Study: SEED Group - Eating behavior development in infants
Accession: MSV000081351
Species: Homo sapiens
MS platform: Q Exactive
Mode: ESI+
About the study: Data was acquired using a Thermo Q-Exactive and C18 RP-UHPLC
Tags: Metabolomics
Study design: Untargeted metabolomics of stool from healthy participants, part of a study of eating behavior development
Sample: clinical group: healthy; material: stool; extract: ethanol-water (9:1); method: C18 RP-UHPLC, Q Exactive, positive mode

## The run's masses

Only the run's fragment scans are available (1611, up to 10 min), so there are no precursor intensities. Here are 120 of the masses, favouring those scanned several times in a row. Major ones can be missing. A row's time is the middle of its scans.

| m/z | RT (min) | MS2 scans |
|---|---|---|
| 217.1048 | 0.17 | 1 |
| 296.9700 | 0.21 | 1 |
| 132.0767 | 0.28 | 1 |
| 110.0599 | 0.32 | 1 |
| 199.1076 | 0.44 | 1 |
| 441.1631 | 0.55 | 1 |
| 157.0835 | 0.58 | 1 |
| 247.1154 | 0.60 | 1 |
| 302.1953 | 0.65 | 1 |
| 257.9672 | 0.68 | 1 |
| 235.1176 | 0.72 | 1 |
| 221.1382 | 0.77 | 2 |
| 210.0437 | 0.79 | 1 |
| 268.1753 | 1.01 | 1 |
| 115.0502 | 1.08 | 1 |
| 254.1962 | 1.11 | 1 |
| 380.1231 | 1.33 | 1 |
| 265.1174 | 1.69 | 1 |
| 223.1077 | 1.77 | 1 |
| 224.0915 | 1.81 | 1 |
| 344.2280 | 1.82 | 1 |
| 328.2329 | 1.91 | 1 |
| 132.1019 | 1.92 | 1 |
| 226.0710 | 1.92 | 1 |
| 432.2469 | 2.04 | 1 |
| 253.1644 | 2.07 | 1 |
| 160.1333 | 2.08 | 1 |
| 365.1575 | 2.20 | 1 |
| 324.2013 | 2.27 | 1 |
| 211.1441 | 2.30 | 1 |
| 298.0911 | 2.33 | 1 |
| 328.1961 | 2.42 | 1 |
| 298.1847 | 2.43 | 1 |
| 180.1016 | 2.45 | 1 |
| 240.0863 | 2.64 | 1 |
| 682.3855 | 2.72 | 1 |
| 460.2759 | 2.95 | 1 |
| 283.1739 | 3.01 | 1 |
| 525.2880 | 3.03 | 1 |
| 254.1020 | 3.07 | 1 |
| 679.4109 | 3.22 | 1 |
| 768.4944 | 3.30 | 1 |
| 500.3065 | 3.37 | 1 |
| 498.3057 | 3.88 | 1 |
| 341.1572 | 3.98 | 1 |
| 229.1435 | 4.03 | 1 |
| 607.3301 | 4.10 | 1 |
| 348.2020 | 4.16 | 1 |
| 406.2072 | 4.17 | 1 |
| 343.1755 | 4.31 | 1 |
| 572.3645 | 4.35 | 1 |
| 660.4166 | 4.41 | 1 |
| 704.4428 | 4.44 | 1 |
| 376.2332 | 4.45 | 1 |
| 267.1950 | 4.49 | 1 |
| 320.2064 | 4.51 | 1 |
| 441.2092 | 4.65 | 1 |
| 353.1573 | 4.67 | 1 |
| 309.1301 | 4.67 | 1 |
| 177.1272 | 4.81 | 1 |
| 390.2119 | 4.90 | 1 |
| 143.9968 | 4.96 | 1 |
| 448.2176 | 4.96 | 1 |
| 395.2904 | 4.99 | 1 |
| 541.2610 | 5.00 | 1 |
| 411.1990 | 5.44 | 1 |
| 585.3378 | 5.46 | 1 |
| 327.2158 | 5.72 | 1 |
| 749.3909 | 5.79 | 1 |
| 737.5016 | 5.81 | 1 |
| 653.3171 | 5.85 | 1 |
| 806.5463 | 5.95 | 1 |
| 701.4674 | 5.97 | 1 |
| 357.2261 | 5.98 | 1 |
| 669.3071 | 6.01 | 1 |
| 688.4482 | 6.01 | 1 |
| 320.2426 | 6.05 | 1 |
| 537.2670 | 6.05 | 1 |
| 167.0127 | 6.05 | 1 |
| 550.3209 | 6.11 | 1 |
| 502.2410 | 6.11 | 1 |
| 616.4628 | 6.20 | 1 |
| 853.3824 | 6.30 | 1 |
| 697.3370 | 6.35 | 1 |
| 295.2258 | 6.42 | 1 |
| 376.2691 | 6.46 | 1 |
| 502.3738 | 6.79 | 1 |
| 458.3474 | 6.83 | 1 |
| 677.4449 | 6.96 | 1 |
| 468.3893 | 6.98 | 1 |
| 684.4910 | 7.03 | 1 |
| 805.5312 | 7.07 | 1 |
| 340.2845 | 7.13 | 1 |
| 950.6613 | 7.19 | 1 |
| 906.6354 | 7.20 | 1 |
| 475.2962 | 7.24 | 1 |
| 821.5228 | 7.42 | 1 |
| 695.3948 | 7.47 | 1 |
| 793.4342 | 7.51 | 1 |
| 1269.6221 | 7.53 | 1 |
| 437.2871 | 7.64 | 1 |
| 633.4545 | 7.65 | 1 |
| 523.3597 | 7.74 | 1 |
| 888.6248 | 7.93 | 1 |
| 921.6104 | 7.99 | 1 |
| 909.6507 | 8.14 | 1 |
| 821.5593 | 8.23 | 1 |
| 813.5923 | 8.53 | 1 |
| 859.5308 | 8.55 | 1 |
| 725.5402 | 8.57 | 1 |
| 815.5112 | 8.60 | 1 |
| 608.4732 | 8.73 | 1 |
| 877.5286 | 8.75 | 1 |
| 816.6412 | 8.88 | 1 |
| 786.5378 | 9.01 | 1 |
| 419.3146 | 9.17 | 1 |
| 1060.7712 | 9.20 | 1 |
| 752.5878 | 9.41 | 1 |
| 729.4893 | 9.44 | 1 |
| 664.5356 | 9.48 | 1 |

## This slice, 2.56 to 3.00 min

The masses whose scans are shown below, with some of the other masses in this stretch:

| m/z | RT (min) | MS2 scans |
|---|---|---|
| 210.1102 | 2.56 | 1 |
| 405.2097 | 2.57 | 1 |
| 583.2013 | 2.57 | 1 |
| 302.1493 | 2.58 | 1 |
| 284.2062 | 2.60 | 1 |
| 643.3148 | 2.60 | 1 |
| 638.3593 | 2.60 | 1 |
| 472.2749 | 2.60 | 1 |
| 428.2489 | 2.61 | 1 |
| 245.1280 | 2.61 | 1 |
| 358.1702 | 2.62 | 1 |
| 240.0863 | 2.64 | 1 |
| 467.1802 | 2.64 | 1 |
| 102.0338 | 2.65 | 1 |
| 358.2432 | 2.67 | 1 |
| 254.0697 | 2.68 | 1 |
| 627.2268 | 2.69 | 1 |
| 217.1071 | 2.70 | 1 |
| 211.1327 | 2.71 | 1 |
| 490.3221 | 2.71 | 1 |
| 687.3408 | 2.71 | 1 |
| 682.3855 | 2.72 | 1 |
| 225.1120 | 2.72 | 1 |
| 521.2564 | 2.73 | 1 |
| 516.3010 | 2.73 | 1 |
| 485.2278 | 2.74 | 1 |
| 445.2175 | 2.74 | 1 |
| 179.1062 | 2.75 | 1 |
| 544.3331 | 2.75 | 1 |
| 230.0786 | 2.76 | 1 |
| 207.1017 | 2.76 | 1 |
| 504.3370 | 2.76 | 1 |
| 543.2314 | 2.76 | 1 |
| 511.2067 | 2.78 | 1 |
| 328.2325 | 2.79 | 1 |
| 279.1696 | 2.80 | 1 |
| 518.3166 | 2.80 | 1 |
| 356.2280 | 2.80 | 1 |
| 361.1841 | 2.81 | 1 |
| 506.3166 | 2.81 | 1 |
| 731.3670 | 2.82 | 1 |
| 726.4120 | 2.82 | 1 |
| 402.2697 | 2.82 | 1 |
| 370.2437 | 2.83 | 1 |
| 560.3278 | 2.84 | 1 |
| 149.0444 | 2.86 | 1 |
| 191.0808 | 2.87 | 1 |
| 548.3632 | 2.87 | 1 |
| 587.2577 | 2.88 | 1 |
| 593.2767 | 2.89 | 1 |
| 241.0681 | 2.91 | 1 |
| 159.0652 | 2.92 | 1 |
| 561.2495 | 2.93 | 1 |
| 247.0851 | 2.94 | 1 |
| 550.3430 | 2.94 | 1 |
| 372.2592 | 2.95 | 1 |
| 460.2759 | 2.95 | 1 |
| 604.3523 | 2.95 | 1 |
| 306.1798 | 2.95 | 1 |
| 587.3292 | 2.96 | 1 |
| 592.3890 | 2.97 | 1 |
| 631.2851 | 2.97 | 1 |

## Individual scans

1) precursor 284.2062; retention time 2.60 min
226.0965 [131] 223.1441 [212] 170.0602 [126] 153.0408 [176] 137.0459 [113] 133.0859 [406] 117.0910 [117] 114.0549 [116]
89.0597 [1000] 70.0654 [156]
Likely formula C12H26O6 ([M+NH4]+, ion C12H30NO6+). This scan alone may not settle the call. Confidence 0.91.
Possible structures for C12H26O6 [M+NH4]+ (probability): 3,6,9,12,15-Pentaoxaheptadecan-1-ol, CCOCCOCCOCCOCCOCCO, p=0.40 | not listed, p=0.60
Peaks: 117.0910 = C6H13O2+ | 89.0597 = C4H9O2+

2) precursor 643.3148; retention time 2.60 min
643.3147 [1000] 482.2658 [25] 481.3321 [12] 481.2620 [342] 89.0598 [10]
Best ion formula, uncertain: C26H52NaO16+. This scan alone may not settle the call. Confidence 0.69.
Peaks: 643.3147 = precursor | 481.2620 = C20H42NaO11+ loss of C6H10O5

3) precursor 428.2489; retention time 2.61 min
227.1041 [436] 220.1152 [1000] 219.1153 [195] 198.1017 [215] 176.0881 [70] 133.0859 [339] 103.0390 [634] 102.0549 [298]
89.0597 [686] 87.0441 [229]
Likely formula C18H37NO10 ([M+H]+, ion C18H38NO10+). This scan alone may not settle the call. Confidence 0.83.
Possible structures for C18H37NO10 [M+H]+ (probability): NC(=O)COCCOCCOCCOCCOCCOCCOCCOCCO (in silico), p=0.06 | CNC(=O)OCCOCCOCCOCCOCCOCCOCCOCCO (in silico), p=0.06 | not listed, p=0.88
Peaks: 103.0390 = C4H7O3+ | 102.0549 = C4H8NO2+ | 89.0597 = C4H9O2+ | 87.0441 = C4H7O2+

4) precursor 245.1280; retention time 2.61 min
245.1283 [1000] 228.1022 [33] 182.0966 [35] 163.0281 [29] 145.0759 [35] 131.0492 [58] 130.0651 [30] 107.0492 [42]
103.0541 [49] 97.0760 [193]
The ion is C14H17N2O2+. Confidence 0.98.
Peaks: 245.1283 = precursor | 228.1022 = C14H14NO2+ loss of NH3 | 182.0966 = C13H12N+ loss of CH5NO2 | 145.0759 = C9H9N2+ loss of C5H8O2 | 131.0492 = C9H7O+ loss of C5H10N2O | 130.0651 = C9H8N+ loss of C5H9NO2 | 107.0492 = C7H7O+ loss of C7H10N2O | 103.0541 = C8H7+ loss of C6H10N2O2 | 97.0760 = C5H9N2+ loss of C9H8O2

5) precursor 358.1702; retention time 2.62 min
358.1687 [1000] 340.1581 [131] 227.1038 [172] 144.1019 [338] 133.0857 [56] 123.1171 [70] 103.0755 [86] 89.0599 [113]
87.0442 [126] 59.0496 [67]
Low-mass fragments fit 144.1019 C7H14NO2+, 123.1171 C9H15+, 103.0755 C5H11O2+, 89.0599 C4H9O2+, 87.0442 C4H7O2+, 59.0496 C3H7O+. Often a marker: 89.0599 (polyethylene glycol unit); isomers are possible. No formula scored well. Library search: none.

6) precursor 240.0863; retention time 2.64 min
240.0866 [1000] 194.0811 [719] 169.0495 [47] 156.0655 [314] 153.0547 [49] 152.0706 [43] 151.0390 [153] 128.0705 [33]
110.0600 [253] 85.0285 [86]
Likely formula C11H13NO5 ([M+H]+, ion C11H14NO5+). Confidence 0.97.
Possible structures for C11H13NO5 [M+H]+ (probability): CC(=NC(C)C(=O)O)c1c(O)cc(C)oc1=O (in silico), p=0.19 | CC(=NCCC(=O)O)c1c(O)cc(C)oc1=O, p=0.08 | COC(=O)CN=C(C)c1c(O)cc(C)oc1=O, p=0.07 | not listed, p=0.66
Peaks: 240.0866 = precursor | 194.0811 = C10H12NO3+ loss of CH2O2 | 169.0495 = C8H9O4+ loss of C3H5NO | 156.0655 = C7H10NO3+ loss of C4H4O2 | 153.0547 = C8H9O3+ loss of C3H5NO2 | 152.0706 = C8H10NO2+ loss of C3H4O3 | 151.0390 = C8H7O3+ loss of C3H7NO2 | 128.0705 = C6H10NO2+ loss of C5H4O3 | 110.0600 = C6H8NO+ loss of C5H6O4 | 85.0285 = C4H5O2+ loss of C7H9NO3

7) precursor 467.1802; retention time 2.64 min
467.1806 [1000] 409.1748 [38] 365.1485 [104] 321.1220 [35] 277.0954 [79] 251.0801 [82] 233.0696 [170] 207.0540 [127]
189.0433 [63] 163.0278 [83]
Best ion formula, uncertain: C25H27N2O7+. This ion alone may not settle the call.

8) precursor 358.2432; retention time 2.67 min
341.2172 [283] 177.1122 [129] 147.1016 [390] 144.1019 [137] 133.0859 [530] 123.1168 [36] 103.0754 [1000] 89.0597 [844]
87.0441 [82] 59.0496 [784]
Likely COCCOCCOCCOCCOCCOCCOCCO (C15H32O8, [M+NH4]+). Confidence 0.74.
Possible structures for C15H32O8 [M+NH4]+ (probability): COCCOCCOCCOCCOCCOCCOCCO, p=0.74 | not listed, p=0.26
Peaks: 341.2172 = C15H33O8+ loss of NH3 | 177.1122 = C8H17O4+ | 147.1016 = C7H15O3+ | 103.0754 = C5H11O2+ | 89.0597 = C4H9O2+ | 87.0441 = C4H7O2+ | 59.0496 = C3H7O+

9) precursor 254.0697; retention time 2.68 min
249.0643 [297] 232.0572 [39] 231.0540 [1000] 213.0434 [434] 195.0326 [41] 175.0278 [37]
Reads as metal adduct ion. Confidence 0.73.

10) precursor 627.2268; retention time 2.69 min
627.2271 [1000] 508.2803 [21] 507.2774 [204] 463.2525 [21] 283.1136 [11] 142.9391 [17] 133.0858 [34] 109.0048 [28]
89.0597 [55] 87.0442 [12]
Best ion formula, uncertain: C24H44KO16+. This ion alone may not settle the call.

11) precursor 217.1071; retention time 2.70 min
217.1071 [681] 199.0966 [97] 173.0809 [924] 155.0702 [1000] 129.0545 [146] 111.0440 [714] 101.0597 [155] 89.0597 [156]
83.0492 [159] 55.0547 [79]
Tentatively Lactone G (AA-DEG), O=C1CCCCC(=O)OCCOCCO1 (C10H16O5, [M+H]+). Confidence 0.63.
Possible structures for C10H16O5 [M+H]+ (probability): Lactone G (AA-DEG), O=C1CCCCC(=O)OCCOCCO1, p=0.63 | not listed, p=0.37
Peaks: 217.1071 = precursor | 199.0966 = C10H15O4+ loss of H2O | 173.0809 = C8H13O4+ loss of C2H4O | 155.0702 = C8H11O3+ loss of C2H6O2 | 129.0545 = C6H9O3+ loss of C4H8O2 | 111.0440 = C6H7O2+ loss of C4H10O3 | 101.0597 = C5H9O2+ loss of C5H8O3 | 89.0597 = C4H9O2+ loss of C6H8O3 | 83.0492 = C5H7O+ loss of C5H10O4 | 55.0547 = C4H7+ loss of C6H10O5

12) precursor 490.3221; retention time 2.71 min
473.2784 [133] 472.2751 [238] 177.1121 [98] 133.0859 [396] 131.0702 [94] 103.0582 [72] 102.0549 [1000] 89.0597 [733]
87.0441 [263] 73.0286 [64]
Best ion formula, uncertain: C21H48NO11+. Confidence 0.50.
Peaks: 177.1121 = C8H17O4+ | 131.0702 = C6H11O3+ | 89.0597 = C4H9O2+ | 87.0441 = C4H7O2+ | 73.0286 = C3H5O2+

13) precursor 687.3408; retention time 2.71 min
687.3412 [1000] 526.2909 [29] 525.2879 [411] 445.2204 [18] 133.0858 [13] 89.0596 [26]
Likely formula C28H56O17 ([M+Na]+, ion C28H56NaO17+). Confidence 0.78.
Possible structures for C28H56O17 [M+Na]+ (probability): OCCOCCOCCOCCOCCOCCOCCOCCOCCOCCOCCOC1OC(CO)C(O)C(O)C1O (in silico), p=0.18 | not listed, p=0.82
Peaks: 687.3412 = precursor | 525.2879 = C22H46NaO12+ loss of C6H10O5 | 89.0596 = C4H9O2+

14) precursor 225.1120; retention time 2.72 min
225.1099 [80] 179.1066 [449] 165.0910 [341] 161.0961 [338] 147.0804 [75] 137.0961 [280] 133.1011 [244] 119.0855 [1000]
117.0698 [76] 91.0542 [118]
Likely formula C12H16O4 ([M+H]+, ion C12H17O4+). Confidence 0.72.
Peaks: 225.1099 = precursor | 179.1066 = C11H15O2+ loss of CH2O2 | 165.0910 = C10H13O2+ loss of C2H4O2 | 161.0961 = C11H13O+ loss of CH2O2 + H2O | 147.0804 = C10H11O+ loss of C2H6O3 | 137.0961 = C9H13O+ loss of C3H4O3 | 119.0855 = C9H11+ loss of C3H6O4 | 117.0698 = C9H9+ loss of C3H8O4 | 91.0542 = C7H7+ loss of C5H10O4

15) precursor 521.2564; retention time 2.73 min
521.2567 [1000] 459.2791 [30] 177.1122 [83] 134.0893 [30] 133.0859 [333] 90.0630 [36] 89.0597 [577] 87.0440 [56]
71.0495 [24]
Likely formula C22H42O12 ([M+Na]+, ion C22H42NaO12+). This ion alone may not settle the call. Confidence 0.90.
Peaks: 521.2567 = precursor | 177.1122 = C8H17O4+ | 89.0597 = C4H9O2+ | 87.0440 = C4H7O2+ | 71.0495 = C4H7O+

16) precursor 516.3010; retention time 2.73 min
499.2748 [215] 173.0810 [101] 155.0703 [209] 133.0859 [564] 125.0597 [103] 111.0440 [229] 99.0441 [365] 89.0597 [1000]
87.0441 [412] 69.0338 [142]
Appears at about the same time as scan 15, and the two masses fit one molecule, C22H42O12, as [M+Na]+ there and [M+NH4]+ here. The ion is then C22H46NO12+.
Possible structures for C22H42O12 [M+NH4]+ (probability): OCCOCCOCCOCCOC1COC2C(OCCOCCOCCOCCO)COC12, p=0.28 | O=C(CCCCC(=O)OCCOCCOCCOCCO)OCCOCCOCCOCCO, p=0.06 | OCCOCCOCCOCCOCCOC1COC2C(OCCOCCOCCO)COC12 (in silico), p=0.03 | not listed, p=0.63
Peaks: 499.2748 = C22H43O12+ loss of NH3 | 173.0810 = C8H13O4+ | 155.0703 = C8H11O3+ | 125.0597 = C7H9O2+ | 111.0440 = C6H7O2+ | 99.0441 = C5H7O2+ | 89.0597 = C4H9O2+ | 87.0441 = C4H7O2+ | 69.0338 = C4H5O+

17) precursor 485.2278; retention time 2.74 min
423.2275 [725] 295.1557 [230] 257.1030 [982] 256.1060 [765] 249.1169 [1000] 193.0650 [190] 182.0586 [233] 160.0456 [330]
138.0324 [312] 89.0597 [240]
Low-mass fragments fit 89.0597 C4H9O2+. Often a marker: 89.0597 (polyethylene glycol unit); isomers are possible. No formula scored well. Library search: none.

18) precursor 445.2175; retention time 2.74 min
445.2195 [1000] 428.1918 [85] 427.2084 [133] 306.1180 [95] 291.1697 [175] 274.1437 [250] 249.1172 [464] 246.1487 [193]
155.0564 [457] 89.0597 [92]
Neutral losses: NH3 to 428.1918, H2O to 427.2084. Low-mass fragments fit 89.0597 C4H9O2+. Often a marker: 89.0597 (polyethylene glycol unit); isomers are possible. No formula scored well. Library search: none.

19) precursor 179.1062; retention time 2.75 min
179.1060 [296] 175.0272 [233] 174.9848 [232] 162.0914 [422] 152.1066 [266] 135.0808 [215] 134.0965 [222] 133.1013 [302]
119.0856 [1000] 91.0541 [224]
Likely formula C11H14O2 ([M+H]+, ion C11H15O2+). Confidence 0.74.
Peaks: 179.1060 = precursor | 135.0808 = C9H11O+ loss of C2H4O | 119.0856 = C9H11+ loss of C2H4O2 | 91.0541 = C7H7+ loss of C4H8O2

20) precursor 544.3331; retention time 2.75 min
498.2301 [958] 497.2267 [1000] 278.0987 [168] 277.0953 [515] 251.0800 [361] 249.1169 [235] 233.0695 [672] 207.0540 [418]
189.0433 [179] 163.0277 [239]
Best ion formula, uncertain: C24H50NO12+. This scan alone may not settle the call.

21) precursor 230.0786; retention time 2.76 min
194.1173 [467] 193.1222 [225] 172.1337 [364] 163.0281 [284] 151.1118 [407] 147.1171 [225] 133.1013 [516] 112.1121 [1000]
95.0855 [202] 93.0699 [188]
Best ion formula, uncertain: C11H13NNaO3+. This scan alone may not settle the call. Much of the strong signal is not assigned to this ion.

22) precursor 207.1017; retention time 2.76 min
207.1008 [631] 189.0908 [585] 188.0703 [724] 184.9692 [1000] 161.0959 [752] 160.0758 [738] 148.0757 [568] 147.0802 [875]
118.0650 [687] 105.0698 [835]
The ion is C12H15O3+.

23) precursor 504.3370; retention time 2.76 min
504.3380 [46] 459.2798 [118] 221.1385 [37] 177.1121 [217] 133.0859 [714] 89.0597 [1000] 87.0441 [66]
Tentatively CCOCCOCCOCCOCCOCCOCCOCCOCCOCCOCCO (C22H46O11, [M+NH4]+). Confidence 0.64.
Possible structures for C22H46O11 [M+NH4]+ (probability): CCOCCOCCOCCOCCOCCOCCOCCOCCOCCOCCO, p=0.64 | OCCOCCOCCOCCOCCCCOCCOCCOCCOCCOCCO, p=0.03 | not listed, p=0.33
Peaks: 504.3380 = precursor | 459.2798 = C20H43O11+ loss of C2H7N | 177.1121 = C8H17O4+ | 89.0597 = C4H9O2+ | 87.0441 = C4H7O2+

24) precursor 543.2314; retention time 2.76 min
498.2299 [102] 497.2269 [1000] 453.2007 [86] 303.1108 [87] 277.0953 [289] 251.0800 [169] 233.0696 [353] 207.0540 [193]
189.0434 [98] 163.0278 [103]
Best ion formula, uncertain: C26H36N2NaO9+. This ion alone may not settle the call. Confidence 0.66.
Peaks: 497.2269 = C25H34N2NaO7+ loss of CH2O2 | 303.1108 = C17H16N2NaO2+ | 277.0953 = C15H14N2NaO2+ | 251.0800 = C13H12N2NaO2+ | 233.0696 = C13H10N2NaO+

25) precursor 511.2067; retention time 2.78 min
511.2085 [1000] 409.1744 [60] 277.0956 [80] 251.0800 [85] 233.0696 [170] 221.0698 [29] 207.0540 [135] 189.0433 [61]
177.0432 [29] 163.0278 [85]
Formula candidates: C23H37NaO9P+, score 0.08. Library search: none.

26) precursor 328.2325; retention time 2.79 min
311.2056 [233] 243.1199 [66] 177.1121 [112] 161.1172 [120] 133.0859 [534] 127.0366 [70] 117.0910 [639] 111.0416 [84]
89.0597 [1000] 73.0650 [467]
Likely CCOCCOCCOCCOCCOCCOCCO (C14H30O7, [M+NH4]+). Confidence 0.70. Class: Organooxygen compounds.
Possible structures for C14H30O7 [M+NH4]+ (probability): CCOCCOCCOCCOCCOCCOCCO, p=0.70 | not listed, p=0.30
Peaks: 311.2056 = C14H31O7+ loss of NH3 | 177.1121 = C8H17O4+ | 161.1172 = C8H17O3+ | 117.0910 = C6H13O2+ | 89.0597 = C4H9O2+ | 73.0650 = C4H9O+

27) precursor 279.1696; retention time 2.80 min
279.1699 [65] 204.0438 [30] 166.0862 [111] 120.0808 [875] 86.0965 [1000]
[M+H]+ of C15H22N2O3; a weak lead is H-Leu-Phe-OH, CC(C)CC(N)C(=O)NC(Cc1ccccc1)C(=O)O or something close to it. Confidence 0.53.
Peaks: 279.1699 = precursor | 166.0862 = C9H12NO2+ loss of C6H11NO | 120.0808 = C8H10N+ loss of C7H13NO3 | 86.0965 = C5H12N+ loss of C10H11NO3

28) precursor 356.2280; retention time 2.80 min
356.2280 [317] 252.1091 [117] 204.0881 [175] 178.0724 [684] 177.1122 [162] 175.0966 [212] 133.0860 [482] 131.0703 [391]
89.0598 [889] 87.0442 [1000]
Likely formula C15H30O8 ([M+NH4]+, ion C15H34NO8+). Confidence 0.89.
Possible structures for C15H30O8 [M+NH4]+ (probability): COCCOCCOCCOCCOCCOCCC(=O)OC, p=0.40 | COCCOCCOCCOCCOCCOCCOCC=O, p=0.04 | not listed, p=0.56
Peaks: 356.2280 = precursor | 177.1122 = C8H17O4+ loss of C7H17NO4 | 175.0966 = C8H15O4+ | 131.0703 = C6H11O3+ | 89.0598 = C4H9O2+ | 87.0442 = C4H7O2+

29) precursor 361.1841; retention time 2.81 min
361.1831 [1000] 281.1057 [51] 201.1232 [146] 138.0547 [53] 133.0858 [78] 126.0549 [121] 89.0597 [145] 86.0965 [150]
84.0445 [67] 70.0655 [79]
Elutes with scan 28, and together they fit one molecule, C15H30O8, as [M+NH4]+ there and [M+Na]+ here. From this scan alone: Low-mass fragments fit 126.0549 C6H8NO2+, 89.0597 C4H9O2+, 86.0965 C5H12N+, 84.0445 C4H6NO+, 70.0655 C4H8N+. Often a marker: 89.0597 (polyethylene glycol unit), 86.0965 (leucine or isoleucine immonium), 84.0445 (glutamate or glutamine fragment); isomers are possible. No formula scored well. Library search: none.

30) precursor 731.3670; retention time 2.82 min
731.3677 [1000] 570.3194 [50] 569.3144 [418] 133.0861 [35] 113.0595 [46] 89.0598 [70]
Likely formula C30H60O18 ([M+Na]+, ion C30H60NaO18+). Confidence 0.75.
Possible structures for C30H60O18 [M+Na]+ (probability): OCCOCCOCCOCCOCCOCCOCCOCCOCCOCCOCCOCCOC1OC(CO)C(O)C(O)C1O (in silico), p=0.16 | not listed, p=0.84
Peaks: 731.3677 = precursor | 569.3144 = C24H50NaO13+ loss of C6H10O5 | 113.0595 = C6H9O2+ | 89.0598 = C4H9O2+

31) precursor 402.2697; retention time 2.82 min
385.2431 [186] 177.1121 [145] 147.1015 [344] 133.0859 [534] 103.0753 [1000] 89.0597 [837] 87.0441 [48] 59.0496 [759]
Likely COCCOCCOCCOCCOCCOCCOCCOCCO (C17H36O9, [M+NH4]+). Confidence 0.76.
Possible structures for C17H36O9 [M+NH4]+ (probability): COCCOCCOCCOCCOCCOCCOCCOCCO, p=0.76 | not listed, p=0.24
Peaks: 385.2431 = C17H37O9+ loss of NH3 | 177.1121 = C8H17O4+ | 147.1015 = C7H15O3+ | 103.0753 = C5H11O2+ | 89.0597 = C4H9O2+ | 87.0441 = C4H7O2+ | 59.0496 = C3H7O+

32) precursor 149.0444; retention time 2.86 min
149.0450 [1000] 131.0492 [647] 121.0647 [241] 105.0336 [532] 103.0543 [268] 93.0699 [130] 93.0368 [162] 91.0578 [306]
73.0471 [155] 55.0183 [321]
Low-mass fragments fit 55.0183 C3H3O+. No formula scored well. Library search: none.

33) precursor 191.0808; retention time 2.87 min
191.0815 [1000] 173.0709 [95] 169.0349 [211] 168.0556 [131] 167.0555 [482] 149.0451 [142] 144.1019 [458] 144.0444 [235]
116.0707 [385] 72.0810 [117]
Best ion formula, uncertain: C10H11N2O2+. Possibly formed in the source.

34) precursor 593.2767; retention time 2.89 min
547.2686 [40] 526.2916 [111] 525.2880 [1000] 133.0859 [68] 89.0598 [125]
Low-mass fragments fit 89.0598 C4H9O2+. No formula scored well. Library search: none.

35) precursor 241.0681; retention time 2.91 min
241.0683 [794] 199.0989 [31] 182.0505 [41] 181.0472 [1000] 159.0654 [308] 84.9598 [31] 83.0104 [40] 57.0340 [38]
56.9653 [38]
Likely triacetin, CC(=O)OCC(COC(C)=O)OC(C)=O (C9H14O6, [M+Na]+). Confidence 0.88.
Possible structures for C9H14O6 [M+Na]+ (probability): triacetin, CC(=O)OCC(COC(C)=O)OC(C)=O, p=0.88 | not listed, p=0.12
Peaks: 241.0683 = precursor | 181.0472 = C7H10NaO4+ loss of C2H4O2 | 159.0654 = C7H11O4+ loss of C2H3NaO2 | 83.0104 = C2H4NaO2+ loss of C7H10O4

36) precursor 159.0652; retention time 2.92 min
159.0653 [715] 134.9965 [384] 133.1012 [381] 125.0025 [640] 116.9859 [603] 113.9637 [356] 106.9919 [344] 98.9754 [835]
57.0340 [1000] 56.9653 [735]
Best ion formula, uncertain: C7H11O4+. Possibly formed in the source. Much of the strong signal is not assigned to this ion.

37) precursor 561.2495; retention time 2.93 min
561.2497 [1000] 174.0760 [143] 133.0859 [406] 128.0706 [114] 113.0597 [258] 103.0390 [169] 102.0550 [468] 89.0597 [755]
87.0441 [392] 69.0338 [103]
Formula candidates: C21H41N2O15+, score 0.79. Assuming C21H41N2O15+: peaks explained: 174.0760 C7H12NO4+, 128.0706 C6H10NO2+, 113.0597 C6H9O2+, 103.0390 C4H7O3+, 102.0550 C4H8NO2+, 89.0597 C4H9O2+, 87.0441 C4H7O2+, 69.0338 C4H5O+. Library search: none.

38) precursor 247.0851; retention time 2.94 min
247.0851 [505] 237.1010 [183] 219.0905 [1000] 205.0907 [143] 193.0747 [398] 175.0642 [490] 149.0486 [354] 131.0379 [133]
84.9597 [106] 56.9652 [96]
Reads as calcium adduct ion (CaC10H18NO2Na+). Confidence 0.62.

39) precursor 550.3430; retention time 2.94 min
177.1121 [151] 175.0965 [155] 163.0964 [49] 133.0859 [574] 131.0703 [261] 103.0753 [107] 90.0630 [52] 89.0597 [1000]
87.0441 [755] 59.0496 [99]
Likely formula C23H48O13 ([M+NH4]+, ion C23H52NO13+). Confidence 0.88.
Peaks: 177.1121 = C8H17O4+ | 175.0965 = C8H15O4+ | 163.0964 = C7H15O4+ | 131.0703 = C6H11O3+ | 103.0753 = C5H11O2+ | 89.0597 = C4H9O2+ | 87.0441 = C4H7O2+ | 59.0496 = C3H7O+

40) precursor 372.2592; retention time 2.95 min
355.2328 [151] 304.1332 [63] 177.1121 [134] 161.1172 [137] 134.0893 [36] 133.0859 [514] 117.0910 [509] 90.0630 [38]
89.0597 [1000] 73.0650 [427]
Likely CCOCCOCCOCCOCCOCCOCCOCCO (C16H34O8, [M+NH4]+). Confidence 0.73.
Possible structures for C16H34O8 [M+NH4]+ (probability): CCOCCOCCOCCOCCOCCOCCOCCO, p=0.73 | not listed, p=0.27
Peaks: 355.2328 = C16H35O8+ loss of NH3 | 177.1121 = C8H17O4+ | 161.1172 = C8H17O3+ | 117.0910 = C6H13O2+ | 89.0597 = C4H9O2+ | 73.0650 = C4H9O+

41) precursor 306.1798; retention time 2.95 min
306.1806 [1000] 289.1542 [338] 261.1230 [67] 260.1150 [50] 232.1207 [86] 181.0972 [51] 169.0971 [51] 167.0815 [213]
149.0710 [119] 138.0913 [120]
Best ion formula, uncertain: C16H24N3O3+. Confidence 0.86.
Peaks: 306.1806 = precursor | 289.1542 = C16H21N2O3+ loss of NH3 | 261.1230 = C14H17N2O3+ loss of C2H7N | 260.1150 = C14H16N2O3+• | 232.1207 = C13H16N2O2+• | 181.0972 = C9H13N2O2+ loss of C7H11NO | 169.0971 = C8H13N2O2+ loss of C8H11NO | 167.0815 = C8H11N2O2+ loss of C8H13NO | 149.0710 = C8H9N2O+ loss of C8H15NO2 | 138.0913 = C8H12NO+ loss of C8H12N2O2

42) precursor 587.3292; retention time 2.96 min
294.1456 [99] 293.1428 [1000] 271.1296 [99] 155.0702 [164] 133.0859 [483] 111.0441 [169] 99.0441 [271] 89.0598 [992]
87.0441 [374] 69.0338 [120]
Likely formula C26H50O14 ([M+H]+, ion C26H51O14+). Confidence 0.86.
Possible structures for C26H50O14 [M+H]+ (probability): OCCOCCOCCOCCOCCOC1COC2C(OCCOCCOCCOCCOCCO)COC12 (in silico), p=0.09 | O=C(CCCCC(=O)OCCOCCOCCOCCOCCO)OCCOCCOCCOCCOCCO (in silico), p=0.04 | not listed, p=0.87
Peaks: 155.0702 = C8H11O3+ | 111.0441 = C6H7O2+ | 99.0441 = C5H7O2+ | 89.0598 = C4H9O2+ | 87.0441 = C4H7O2+ | 69.0338 = C4H5O+

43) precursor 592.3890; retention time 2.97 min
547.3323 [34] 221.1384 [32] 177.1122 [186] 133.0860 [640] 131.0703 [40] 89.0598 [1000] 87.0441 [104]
Likely formula C26H54O13 ([M+NH4]+, ion C26H58NO13+). Confidence 0.77. Class: Organooxygen compounds.
Possible structures for C26H54O13 [M+NH4]+ (probability): CCOCCOCCOCCOCCOCCOCCOCCOCCOCCOCCOCCOCCO, p=0.43 | OCCOCCOCCOCCOCCOCCCCOCCOCCOCCOCCOCCOCCO, p=0.05 | not listed, p=0.52
Peaks: 177.1122 = C8H17O4+ | 89.0598 = C4H9O2+ | 87.0441 = C4H7O2+

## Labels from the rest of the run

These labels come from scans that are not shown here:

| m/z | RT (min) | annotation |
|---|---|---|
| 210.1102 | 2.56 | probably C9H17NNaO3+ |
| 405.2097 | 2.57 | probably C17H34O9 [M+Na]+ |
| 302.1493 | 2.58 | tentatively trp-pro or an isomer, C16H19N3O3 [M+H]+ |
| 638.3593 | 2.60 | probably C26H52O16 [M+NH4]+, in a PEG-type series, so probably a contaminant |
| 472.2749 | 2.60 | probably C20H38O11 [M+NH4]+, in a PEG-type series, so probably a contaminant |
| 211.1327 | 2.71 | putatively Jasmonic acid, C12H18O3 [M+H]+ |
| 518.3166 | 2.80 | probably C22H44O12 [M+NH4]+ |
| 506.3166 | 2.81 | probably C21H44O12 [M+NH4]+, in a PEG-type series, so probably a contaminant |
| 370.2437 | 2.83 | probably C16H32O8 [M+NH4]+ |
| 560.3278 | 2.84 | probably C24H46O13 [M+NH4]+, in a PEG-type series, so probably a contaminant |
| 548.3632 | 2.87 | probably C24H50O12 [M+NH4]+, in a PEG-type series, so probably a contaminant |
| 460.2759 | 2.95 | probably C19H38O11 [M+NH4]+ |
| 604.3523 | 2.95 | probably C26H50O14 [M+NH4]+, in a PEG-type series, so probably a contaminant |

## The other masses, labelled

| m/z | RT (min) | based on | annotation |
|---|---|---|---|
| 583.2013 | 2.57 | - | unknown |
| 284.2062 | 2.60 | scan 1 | probably C12H26O6 [M+NH4]+, in a PEG-type series, so probably a contaminant |
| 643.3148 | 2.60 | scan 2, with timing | probably [M+Na]+ of the molecule that gives 638.3593 (C26H52O16), in a PEG-type series, so probably a contaminant |
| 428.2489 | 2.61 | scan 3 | probably C18H37NO10 [M+H]+, in a PEG-type series, so probably a contaminant |
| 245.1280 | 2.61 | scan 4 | C14H17N2O2+ |
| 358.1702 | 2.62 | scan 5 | unknown |
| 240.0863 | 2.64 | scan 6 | probably C11H13NO5 [M+H]+ |
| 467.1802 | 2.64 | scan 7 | tentatively C25H27N2O7+ |
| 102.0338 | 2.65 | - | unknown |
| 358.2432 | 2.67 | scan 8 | likely COCCOCCOCCOCCOCCOCCOCCO, C15H32O8 [M+NH4]+, usually a lab contaminant |
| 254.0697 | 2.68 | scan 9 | probably a metal adduct ion |
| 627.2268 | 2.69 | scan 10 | tentatively C24H44KO16+ |
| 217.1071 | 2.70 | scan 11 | tentatively Lactone G (AA-DEG), C10H16O5 [M+H]+, usually a lab contaminant |
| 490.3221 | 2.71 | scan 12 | tentatively C21H48NO11+, in a PEG-type series, so probably a contaminant |
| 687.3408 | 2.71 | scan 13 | probably C28H56O17 [M+Na]+, in a PEG-type series, so probably a contaminant |
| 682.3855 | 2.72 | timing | probably [M+NH4]+ of the molecule that gives 687.3408 (C28H56O17), in a PEG-type series, so probably a contaminant |
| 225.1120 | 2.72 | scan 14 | probably C12H16O4 [M+H]+ |
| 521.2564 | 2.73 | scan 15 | probably C22H42O12 [M+Na]+ |
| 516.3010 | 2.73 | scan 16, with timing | probably [M+NH4]+ of the molecule that gives 521.2564 (C22H42O12) |
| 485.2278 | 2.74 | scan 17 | unknown |
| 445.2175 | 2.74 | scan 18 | unknown |
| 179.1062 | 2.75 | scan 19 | probably C11H14O2 [M+H]+ |
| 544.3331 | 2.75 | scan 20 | tentatively C24H50NO12+ |
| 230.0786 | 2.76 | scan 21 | tentatively C11H13NNaO3+ (the spectrum may be mixed) |
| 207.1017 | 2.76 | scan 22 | probably C12H15O3+ |
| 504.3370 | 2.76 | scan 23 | tentatively CCOCCOCCOCCOCCOCCOCCOCCOCCOCCOCCO, C22H46O11 [M+NH4]+, usually a lab contaminant |
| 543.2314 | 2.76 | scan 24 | tentatively C26H36N2NaO9+ |
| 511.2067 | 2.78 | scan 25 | unknown |
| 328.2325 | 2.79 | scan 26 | likely CCOCCOCCOCCOCCOCCOCCO, C14H30O7 [M+NH4]+, usually a lab contaminant |
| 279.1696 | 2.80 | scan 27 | tentatively H-Leu-Phe-OH or an isomer, C15H22N2O3 [M+H]+ |
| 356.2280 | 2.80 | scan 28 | probably C15H30O8 [M+NH4]+ |
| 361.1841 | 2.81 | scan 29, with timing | probably [M+Na]+ of the molecule that gives 356.2280 (C15H30O8) |
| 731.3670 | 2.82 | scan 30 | probably C30H60O18 [M+Na]+, in a PEG-type series, so probably a contaminant |
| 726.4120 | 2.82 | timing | probably [M+NH4]+ of the molecule that gives 731.3670 (C30H60O18), in a PEG-type series, so probably a contaminant |
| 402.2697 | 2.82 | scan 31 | likely COCCOCCOCCOCCOCCOCCOCCOCCO, C17H36O9 [M+NH4]+, usually a lab contaminant |
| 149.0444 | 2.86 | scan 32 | unknown |
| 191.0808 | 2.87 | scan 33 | tentatively C10H11N2O2+ |
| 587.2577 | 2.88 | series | probably an ethoxylated polymer, one of a series 44.026 Da apart in neutral mass |
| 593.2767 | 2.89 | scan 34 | unknown |
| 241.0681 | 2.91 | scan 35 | likely triacetin, C9H14O6 [M+Na]+ |
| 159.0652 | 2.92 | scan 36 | tentatively C7H11O4+ (the spectrum may be mixed) |
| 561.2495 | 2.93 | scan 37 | unknown |
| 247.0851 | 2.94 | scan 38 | probably a calcium adduct ion |
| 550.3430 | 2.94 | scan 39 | probably C23H48O13 [M+NH4]+, in a PEG-type series, so probably a contaminant |
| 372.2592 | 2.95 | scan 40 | likely CCOCCOCCOCCOCCOCCOCCOCCO, C16H34O8 [M+NH4]+, usually a lab contaminant |
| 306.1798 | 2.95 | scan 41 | tentatively C16H24N3O3+ |
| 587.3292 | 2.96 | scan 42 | probably C26H50O14 [M+H]+ |
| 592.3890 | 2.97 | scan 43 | probably C26H54O13 [M+NH4]+, in a PEG-type series, so probably a contaminant |
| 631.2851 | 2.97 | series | probably an ethoxylated polymer, one of a series 44.026 Da apart in neutral mass |

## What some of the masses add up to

- At 2.60 min, 2 masses probably come from one molecule, C26H52O16, in a PEG-type series, so probably a contaminant: 638.3593 [M+NH4]+ and 643.3148 [M+Na]+.
- At 2.71 min, 2 masses probably come from one molecule, C28H56O17, in a PEG-type series, so probably a contaminant: 687.3408 [M+Na]+ and 682.3855 [M+NH4]+.
- At 2.73 min, 2 masses probably come from one molecule, C22H42O12: 521.2564 [M+Na]+ and 516.3010 [M+NH4]+.
- At 2.80 min, 2 masses probably come from one molecule, C15H30O8: 356.2280 [M+NH4]+ and 361.1841 [M+Na]+.
- At 2.82 min, 2 masses probably come from one molecule, C30H60O18, in a PEG-type series, so probably a contaminant: 731.3670 [M+Na]+ and 726.4120 [M+NH4]+.